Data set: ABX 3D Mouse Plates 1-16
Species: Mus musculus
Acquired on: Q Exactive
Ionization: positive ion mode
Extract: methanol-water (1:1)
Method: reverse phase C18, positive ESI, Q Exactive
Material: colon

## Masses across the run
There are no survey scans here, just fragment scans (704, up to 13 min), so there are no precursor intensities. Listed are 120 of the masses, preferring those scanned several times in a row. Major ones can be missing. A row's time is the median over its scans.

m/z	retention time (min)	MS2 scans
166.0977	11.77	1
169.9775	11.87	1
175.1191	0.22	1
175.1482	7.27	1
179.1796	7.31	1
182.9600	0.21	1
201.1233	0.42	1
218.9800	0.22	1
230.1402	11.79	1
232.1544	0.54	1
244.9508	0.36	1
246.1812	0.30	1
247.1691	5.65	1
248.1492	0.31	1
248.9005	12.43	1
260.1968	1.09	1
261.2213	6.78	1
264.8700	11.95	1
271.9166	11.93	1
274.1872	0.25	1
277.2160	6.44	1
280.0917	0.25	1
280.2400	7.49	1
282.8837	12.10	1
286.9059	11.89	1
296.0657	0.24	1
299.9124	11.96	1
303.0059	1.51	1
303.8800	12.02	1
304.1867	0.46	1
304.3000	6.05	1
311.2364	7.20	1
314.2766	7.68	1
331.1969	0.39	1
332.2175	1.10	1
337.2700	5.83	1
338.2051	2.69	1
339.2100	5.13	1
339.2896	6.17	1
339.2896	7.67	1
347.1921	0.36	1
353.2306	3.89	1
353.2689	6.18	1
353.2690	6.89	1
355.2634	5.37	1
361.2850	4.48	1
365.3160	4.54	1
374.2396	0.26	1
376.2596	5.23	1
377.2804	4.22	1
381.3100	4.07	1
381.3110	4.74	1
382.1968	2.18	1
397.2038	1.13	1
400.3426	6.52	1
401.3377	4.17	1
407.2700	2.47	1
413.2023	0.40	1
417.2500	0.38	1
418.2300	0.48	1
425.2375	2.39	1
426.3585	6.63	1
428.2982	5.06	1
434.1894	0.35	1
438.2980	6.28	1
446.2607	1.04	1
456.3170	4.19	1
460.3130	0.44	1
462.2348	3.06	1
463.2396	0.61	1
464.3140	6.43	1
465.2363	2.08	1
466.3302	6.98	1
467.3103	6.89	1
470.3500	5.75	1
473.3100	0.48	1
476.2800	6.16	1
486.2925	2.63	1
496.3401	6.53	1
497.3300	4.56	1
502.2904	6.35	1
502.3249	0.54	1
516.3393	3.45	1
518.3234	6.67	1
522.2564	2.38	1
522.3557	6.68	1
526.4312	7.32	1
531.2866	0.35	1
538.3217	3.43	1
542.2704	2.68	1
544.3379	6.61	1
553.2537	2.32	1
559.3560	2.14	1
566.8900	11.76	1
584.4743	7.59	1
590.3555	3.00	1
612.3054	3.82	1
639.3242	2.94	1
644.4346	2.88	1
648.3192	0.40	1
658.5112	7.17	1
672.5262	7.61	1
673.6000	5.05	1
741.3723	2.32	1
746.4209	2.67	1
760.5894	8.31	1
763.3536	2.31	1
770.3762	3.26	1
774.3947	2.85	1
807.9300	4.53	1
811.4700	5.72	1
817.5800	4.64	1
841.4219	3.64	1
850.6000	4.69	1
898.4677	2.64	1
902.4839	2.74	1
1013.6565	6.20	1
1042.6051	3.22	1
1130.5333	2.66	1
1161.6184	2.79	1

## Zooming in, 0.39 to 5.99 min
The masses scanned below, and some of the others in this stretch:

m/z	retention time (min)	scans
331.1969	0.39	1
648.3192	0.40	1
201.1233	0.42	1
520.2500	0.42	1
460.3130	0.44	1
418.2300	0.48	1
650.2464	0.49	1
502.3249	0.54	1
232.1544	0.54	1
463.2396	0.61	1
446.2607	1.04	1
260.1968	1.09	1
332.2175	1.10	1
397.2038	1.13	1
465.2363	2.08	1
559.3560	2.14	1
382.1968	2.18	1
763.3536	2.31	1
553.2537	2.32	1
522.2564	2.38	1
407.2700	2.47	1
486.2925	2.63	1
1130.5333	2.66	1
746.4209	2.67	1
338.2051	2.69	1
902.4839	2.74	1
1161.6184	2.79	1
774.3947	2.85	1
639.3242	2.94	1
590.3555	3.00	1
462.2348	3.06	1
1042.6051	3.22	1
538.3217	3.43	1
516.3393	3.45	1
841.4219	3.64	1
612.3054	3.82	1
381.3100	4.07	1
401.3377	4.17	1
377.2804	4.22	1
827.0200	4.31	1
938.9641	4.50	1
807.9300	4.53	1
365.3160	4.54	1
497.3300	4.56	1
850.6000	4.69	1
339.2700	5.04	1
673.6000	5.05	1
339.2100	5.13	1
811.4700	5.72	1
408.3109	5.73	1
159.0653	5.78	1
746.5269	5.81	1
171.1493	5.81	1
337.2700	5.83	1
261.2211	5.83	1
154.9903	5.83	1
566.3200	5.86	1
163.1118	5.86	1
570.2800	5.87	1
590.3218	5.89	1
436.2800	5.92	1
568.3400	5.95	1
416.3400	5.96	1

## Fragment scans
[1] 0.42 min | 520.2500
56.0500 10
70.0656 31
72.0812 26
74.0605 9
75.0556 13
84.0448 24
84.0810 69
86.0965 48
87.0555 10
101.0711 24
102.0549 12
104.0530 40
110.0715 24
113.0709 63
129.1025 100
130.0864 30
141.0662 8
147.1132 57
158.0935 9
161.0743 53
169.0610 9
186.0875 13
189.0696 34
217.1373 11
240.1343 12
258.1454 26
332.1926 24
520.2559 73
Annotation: Low-mass fragments fit 147.1132 C6H15N2O2+, 129.1025 C6H13N2O+, 113.0709 C5H9N2O+, 86.0965 C5H12N+, 84.0810 C5H10N+.

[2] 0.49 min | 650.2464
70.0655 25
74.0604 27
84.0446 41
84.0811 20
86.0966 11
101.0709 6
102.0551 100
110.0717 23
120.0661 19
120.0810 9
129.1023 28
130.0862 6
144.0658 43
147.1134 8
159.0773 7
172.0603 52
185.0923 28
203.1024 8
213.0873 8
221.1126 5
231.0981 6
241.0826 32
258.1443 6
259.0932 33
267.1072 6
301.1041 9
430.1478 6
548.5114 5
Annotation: Low-mass fragments fit 144.0658 C6H10NO3+, 129.1023 C6H13N2O+, 102.0551 C4H8NO2+, 84.0446 C4H6NO+, 74.0604 C3H8NO+.

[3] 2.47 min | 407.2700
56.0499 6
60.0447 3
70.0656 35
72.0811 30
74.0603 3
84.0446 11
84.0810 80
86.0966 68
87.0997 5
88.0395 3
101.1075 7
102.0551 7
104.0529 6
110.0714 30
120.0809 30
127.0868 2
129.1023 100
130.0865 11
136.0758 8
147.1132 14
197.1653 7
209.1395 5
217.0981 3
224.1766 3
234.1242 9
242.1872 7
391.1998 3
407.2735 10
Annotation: Low-mass fragments fit 129.1023 C6H13N2O+, 120.0809 C8H10N+, 86.0966 C5H12N+, 84.0810 C5H10N+, 70.0656 C4H8N+. Candidate ion formulas, none certain: C26H35N2O2+ 0.17.

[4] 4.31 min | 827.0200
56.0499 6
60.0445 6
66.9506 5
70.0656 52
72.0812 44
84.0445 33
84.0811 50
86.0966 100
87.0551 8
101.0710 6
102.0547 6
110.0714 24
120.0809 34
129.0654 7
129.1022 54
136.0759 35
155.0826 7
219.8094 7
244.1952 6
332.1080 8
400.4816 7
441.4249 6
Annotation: Low-mass fragments fit 129.1022 C6H13N2O+, 86.0966 C5H12N+, 84.0811 C5H10N+, 72.0812 C4H10N+, 70.0656 C4H8N+.

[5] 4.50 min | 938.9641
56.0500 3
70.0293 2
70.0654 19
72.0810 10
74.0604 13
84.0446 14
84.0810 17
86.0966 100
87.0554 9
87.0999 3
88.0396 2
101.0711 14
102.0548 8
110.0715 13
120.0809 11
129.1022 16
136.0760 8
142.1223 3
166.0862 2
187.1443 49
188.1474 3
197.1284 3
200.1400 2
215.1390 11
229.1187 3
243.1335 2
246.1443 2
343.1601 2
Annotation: Low-mass fragments fit 129.1022 C6H13N2O+, 86.0966 C5H12N+, 84.0810 C5H10N+, 84.0446 C4H6NO+, 70.0654 C4H8N+.

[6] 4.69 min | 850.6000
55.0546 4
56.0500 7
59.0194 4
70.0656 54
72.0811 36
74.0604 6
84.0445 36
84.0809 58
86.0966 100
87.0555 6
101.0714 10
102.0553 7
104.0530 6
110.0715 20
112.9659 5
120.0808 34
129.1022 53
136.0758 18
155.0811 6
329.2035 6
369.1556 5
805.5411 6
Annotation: Low-mass fragments fit 129.1022 C6H13N2O+, 86.0966 C5H12N+, 84.0809 C5H10N+, 72.0811 C4H10N+, 70.0656 C4H8N+.

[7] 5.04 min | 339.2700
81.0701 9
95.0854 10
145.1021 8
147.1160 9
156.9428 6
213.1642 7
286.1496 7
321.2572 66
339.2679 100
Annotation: Assigned ions: 321.2572 C24H33+, 95.0854 C7H11+. Tentative composition C24H35O+.
Candidates, with the chance of each: CC12CCC(O)CC1=CC(O)C1C2CCC2(C)C(C3=CCCC3)CCC12 as [M+H-H2O]+ 0.05; C#CCC(C)C1CC=C2C3=C(CCC21C)C1(C)CCC(O)CC1CC3 as [M+H]+ 0.05; C=CC(=CC)C1=CCC2C3CC=C4CC(O)CCC4(C)C3CCC12C as [M+H]+ 0.03; something else 0.87

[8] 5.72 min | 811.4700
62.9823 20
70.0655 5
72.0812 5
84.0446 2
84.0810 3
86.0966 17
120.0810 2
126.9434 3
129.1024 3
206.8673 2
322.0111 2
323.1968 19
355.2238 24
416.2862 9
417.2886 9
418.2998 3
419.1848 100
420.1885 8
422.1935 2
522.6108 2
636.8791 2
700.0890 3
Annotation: Low-mass fragments fit 86.0966 C5H12N+, 70.0655 C4H8N+.

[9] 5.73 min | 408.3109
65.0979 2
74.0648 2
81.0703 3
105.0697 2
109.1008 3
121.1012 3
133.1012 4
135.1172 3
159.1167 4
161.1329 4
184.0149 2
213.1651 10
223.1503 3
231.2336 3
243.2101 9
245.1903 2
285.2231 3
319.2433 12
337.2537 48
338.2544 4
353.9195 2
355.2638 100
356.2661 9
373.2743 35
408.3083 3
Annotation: Neutral losses: H2O + NH3 to 373.2743. Peaks explained: 355.2638 C24H35O2+, 337.2537 C24H33O+. Tentatively 7alpha-hydroxy-3-oxo-5beta-cholan-24-oate, CC(CCC(=O)O)C1CCC2C3C(O)CC4CC(=O)CCC4(C)C3CCC12C or a related isomer (C24H38O4, [M+NH4]+). Class: Steroids and steroid derivatives.

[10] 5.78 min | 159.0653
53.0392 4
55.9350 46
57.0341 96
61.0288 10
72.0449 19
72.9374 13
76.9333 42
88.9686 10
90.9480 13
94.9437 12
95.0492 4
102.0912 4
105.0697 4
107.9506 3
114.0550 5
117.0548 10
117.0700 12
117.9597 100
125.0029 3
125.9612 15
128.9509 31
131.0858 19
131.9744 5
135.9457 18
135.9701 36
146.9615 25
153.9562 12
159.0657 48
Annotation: Neutral losses: C2H2O to 117.0548. Fragments: 117.0548 C5H9O3+, 61.0288 C2H5O2+, 57.0341 C3H5O+. Likely formula C7H10O4 ([M+H]+, ion C7H11O4+).

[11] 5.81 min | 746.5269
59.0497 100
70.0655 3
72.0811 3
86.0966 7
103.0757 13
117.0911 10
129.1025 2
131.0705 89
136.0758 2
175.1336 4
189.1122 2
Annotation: Fragments: 131.0705 C6H11O3+, 103.0757 C5H11O2+, 59.0497 C3H7O+. Tentative composition C36H76NO14+.

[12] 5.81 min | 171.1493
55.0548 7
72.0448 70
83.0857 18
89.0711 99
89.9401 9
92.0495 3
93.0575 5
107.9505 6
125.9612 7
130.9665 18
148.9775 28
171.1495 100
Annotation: Fragment formulas: 89.0711 C3H9N2O+, 83.0857 C6H11+, 72.0448 C3H6NO+, 55.0548 C4H7+. [M+H]+ of C9H18N2O; best candidate, uncertain: 3-Cyclohexyl-1,1-dimethylurea, CN(C)C(=O)NC1CCCCC1.
Candidates for C9H18N2O [M+H]+, with the chance of each: 3-Cyclohexyl-1,1-dimethylurea, CN(C)C(=O)NC1CCCCC1 0.58; something else 0.42

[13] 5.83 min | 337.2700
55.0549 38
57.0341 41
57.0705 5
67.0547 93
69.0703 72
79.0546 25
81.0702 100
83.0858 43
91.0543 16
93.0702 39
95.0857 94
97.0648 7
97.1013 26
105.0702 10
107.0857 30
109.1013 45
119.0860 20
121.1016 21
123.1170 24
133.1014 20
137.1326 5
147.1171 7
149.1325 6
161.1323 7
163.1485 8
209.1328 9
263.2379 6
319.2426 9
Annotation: Low-mass fragments fit 109.1013 C8H13+, 95.0857 C7H11+, 81.0702 C6H9+, 69.0703 C5H9+, 67.0547 C5H7+. Candidate ion formulas, none certain: C16H37N2O5+ 0.11.

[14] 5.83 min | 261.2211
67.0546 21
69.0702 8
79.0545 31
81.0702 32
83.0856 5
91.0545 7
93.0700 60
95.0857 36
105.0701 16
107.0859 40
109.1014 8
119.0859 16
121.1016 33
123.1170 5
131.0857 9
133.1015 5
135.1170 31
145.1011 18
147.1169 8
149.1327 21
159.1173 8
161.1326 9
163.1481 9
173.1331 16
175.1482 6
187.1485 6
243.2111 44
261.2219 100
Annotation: Neutral losses: H2O to 243.2111. A weak lead: FA 18:3, C18H30O2, [M+H-H2O]+.

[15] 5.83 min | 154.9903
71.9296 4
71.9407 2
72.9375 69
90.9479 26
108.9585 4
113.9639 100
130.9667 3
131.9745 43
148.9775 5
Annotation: Reads as inorganic or metal-containing ion.

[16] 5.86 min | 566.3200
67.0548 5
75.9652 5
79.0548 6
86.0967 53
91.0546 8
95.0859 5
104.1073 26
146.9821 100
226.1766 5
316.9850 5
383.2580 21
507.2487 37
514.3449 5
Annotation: Fragments: 507.2487 C25H41NaO7P+, 146.9821 C2H5NaO4P+, 104.1073 C5H14NO+, 86.0967 C5H12N+. Likely formula C28H50NO7P ([M+Na]+, ion C28H50NNaO7P+). Class: Glycerophospholipids.

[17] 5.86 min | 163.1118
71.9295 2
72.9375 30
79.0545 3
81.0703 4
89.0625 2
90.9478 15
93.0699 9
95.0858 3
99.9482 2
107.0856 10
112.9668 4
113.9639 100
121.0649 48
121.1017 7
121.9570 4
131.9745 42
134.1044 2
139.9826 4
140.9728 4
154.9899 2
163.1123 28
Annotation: Neutral losses: C3H6 to 121.0649. Fragment formulas: 121.0649 C8H9O+, 107.0856 C8H11+, 93.0699 C7H9+. Tentative composition C11H15O+. Some main peaks are unassigned, so the spectrum may be mixed.

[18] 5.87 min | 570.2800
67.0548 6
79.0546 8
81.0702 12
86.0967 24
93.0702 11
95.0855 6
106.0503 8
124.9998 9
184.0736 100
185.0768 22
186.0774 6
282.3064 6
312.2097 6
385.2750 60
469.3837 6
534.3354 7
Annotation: Tentative composition C28H45NO9P+. A better scan would help confirm this.

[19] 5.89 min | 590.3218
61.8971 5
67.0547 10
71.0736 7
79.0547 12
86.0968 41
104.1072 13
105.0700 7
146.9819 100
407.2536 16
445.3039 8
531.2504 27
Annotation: Neutral losses: C3H9N to 531.2504. Fragment formulas: 531.2504 C27H41NaO7P+, 146.9819 C2H5NaO4P+, 86.0968 C5H12N+. A weak lead: LPC 22:6, C30H50NO7P, [M+Na]+.

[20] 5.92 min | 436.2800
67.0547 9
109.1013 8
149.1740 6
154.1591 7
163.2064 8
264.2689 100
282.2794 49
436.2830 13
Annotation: Peaks explained: 282.2794 C18H36NO+, 264.2689 C18H34N+, 154.1591 C10H20N+, 109.1013 C8H13+, 67.0547 C5H7+. A weak lead: LPE O-16:2, C21H42NO6P, [M+H]+.

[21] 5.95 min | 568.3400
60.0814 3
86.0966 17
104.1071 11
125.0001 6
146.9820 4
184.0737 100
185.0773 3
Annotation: Elutes with scan 19, and together they fit one molecule, C30H50NO7P, as [M+Na]+ there and [M+H]+ here. Fragment formulas: 184.0737 C5H15NO4P+, 125.0001 C2H6O4P+, 104.1071 C5H14NO+, 86.0966 C5H12N+. Likely the lipid LPC 22:6 (C30H50NO7P, [M+H]+).

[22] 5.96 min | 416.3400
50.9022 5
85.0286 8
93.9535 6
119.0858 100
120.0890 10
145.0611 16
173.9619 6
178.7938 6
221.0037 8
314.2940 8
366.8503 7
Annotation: Low-mass fragments fit 145.0611 C5H9N2O3+, 119.0858 C9H11+, 85.0286 C4H5O2+.

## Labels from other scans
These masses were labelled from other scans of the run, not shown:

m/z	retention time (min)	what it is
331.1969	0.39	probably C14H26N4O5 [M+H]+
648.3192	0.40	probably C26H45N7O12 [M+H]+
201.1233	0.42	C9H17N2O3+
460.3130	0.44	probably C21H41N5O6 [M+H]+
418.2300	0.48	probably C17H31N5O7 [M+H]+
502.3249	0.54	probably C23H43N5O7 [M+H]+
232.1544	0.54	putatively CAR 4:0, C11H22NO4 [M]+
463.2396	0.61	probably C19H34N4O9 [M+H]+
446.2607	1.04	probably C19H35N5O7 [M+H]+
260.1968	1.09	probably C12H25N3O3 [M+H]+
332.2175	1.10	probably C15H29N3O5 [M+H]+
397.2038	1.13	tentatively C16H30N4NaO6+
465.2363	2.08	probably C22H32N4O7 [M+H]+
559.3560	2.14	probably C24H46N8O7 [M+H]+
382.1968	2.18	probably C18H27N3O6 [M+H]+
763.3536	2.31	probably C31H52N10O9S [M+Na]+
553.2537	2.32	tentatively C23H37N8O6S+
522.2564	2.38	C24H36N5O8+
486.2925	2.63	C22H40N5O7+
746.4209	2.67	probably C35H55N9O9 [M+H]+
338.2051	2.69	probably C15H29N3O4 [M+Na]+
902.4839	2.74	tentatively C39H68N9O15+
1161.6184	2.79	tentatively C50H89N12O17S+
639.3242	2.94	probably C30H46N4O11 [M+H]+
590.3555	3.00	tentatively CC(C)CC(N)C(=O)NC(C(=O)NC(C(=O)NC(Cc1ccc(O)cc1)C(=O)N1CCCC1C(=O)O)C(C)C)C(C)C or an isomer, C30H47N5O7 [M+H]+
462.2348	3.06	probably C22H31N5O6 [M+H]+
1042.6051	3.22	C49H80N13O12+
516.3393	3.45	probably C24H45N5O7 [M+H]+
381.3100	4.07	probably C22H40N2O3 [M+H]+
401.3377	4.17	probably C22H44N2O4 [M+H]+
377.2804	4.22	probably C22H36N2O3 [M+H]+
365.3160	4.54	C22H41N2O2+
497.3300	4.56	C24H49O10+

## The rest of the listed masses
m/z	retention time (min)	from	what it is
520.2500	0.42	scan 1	not assigned
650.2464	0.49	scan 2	not assigned
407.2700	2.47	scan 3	not assigned
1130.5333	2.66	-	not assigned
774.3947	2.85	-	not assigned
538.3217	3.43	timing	probably [M+Na]+ of the molecule that gives 516.3393 (C24H45N5O7)
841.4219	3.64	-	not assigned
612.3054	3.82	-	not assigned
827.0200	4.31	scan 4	not assigned
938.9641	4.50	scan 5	not assigned
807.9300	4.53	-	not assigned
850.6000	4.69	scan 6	not assigned
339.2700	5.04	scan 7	tentatively C24H35O+
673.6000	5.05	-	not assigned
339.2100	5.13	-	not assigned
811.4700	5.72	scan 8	not assigned
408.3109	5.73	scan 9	tentatively 7alpha-hydroxy-3-oxo-5beta-cholan-24-oate or an isomer, C24H38O4 [M+NH4]+
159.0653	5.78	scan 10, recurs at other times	probably C7H10O4 [M+H]+ (perhaps background, or a peak's tail)
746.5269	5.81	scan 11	tentatively C36H76NO14+
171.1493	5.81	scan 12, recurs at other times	tentatively 3-Cyclohexyl-1,1-dimethylurea, C9H18N2O [M+H]+ (perhaps background, or a peak's tail)
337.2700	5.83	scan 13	not assigned
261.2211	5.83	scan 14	tentatively FA 18:3, C18H30O2 [M+H-H2O]+
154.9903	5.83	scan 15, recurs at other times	probably an inorganic or metal-containing ion (perhaps background, or a peak's tail)
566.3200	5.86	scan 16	probably C28H50NO7P [M+Na]+
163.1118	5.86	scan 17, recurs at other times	tentatively C11H15O+ (the spectrum may be mixed) (perhaps background, or a peak's tail)
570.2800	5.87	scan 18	tentatively C28H45NO9P+
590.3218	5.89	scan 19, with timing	probably [M+Na]+ of the molecule that gives 568.3400 (likely LPC 22:6)
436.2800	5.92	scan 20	tentatively LPE O-16:2, C21H42NO6P [M+H]+
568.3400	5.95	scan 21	likely LPC 22:6, C30H50NO7P [M+H]+
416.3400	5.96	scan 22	not assigned

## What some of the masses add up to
- At 3.45 min, 2 masses probably come from one molecule, C24H45N5O7: 516.3393 [M+H]+ and 538.3217 [M+Na]+.
- At 5.95 min, 2 masses probably come from one molecule, likely LPC 22:6 (C30H50NO7P): 568.3400 [M+H]+ and 590.3218 [M+Na]+.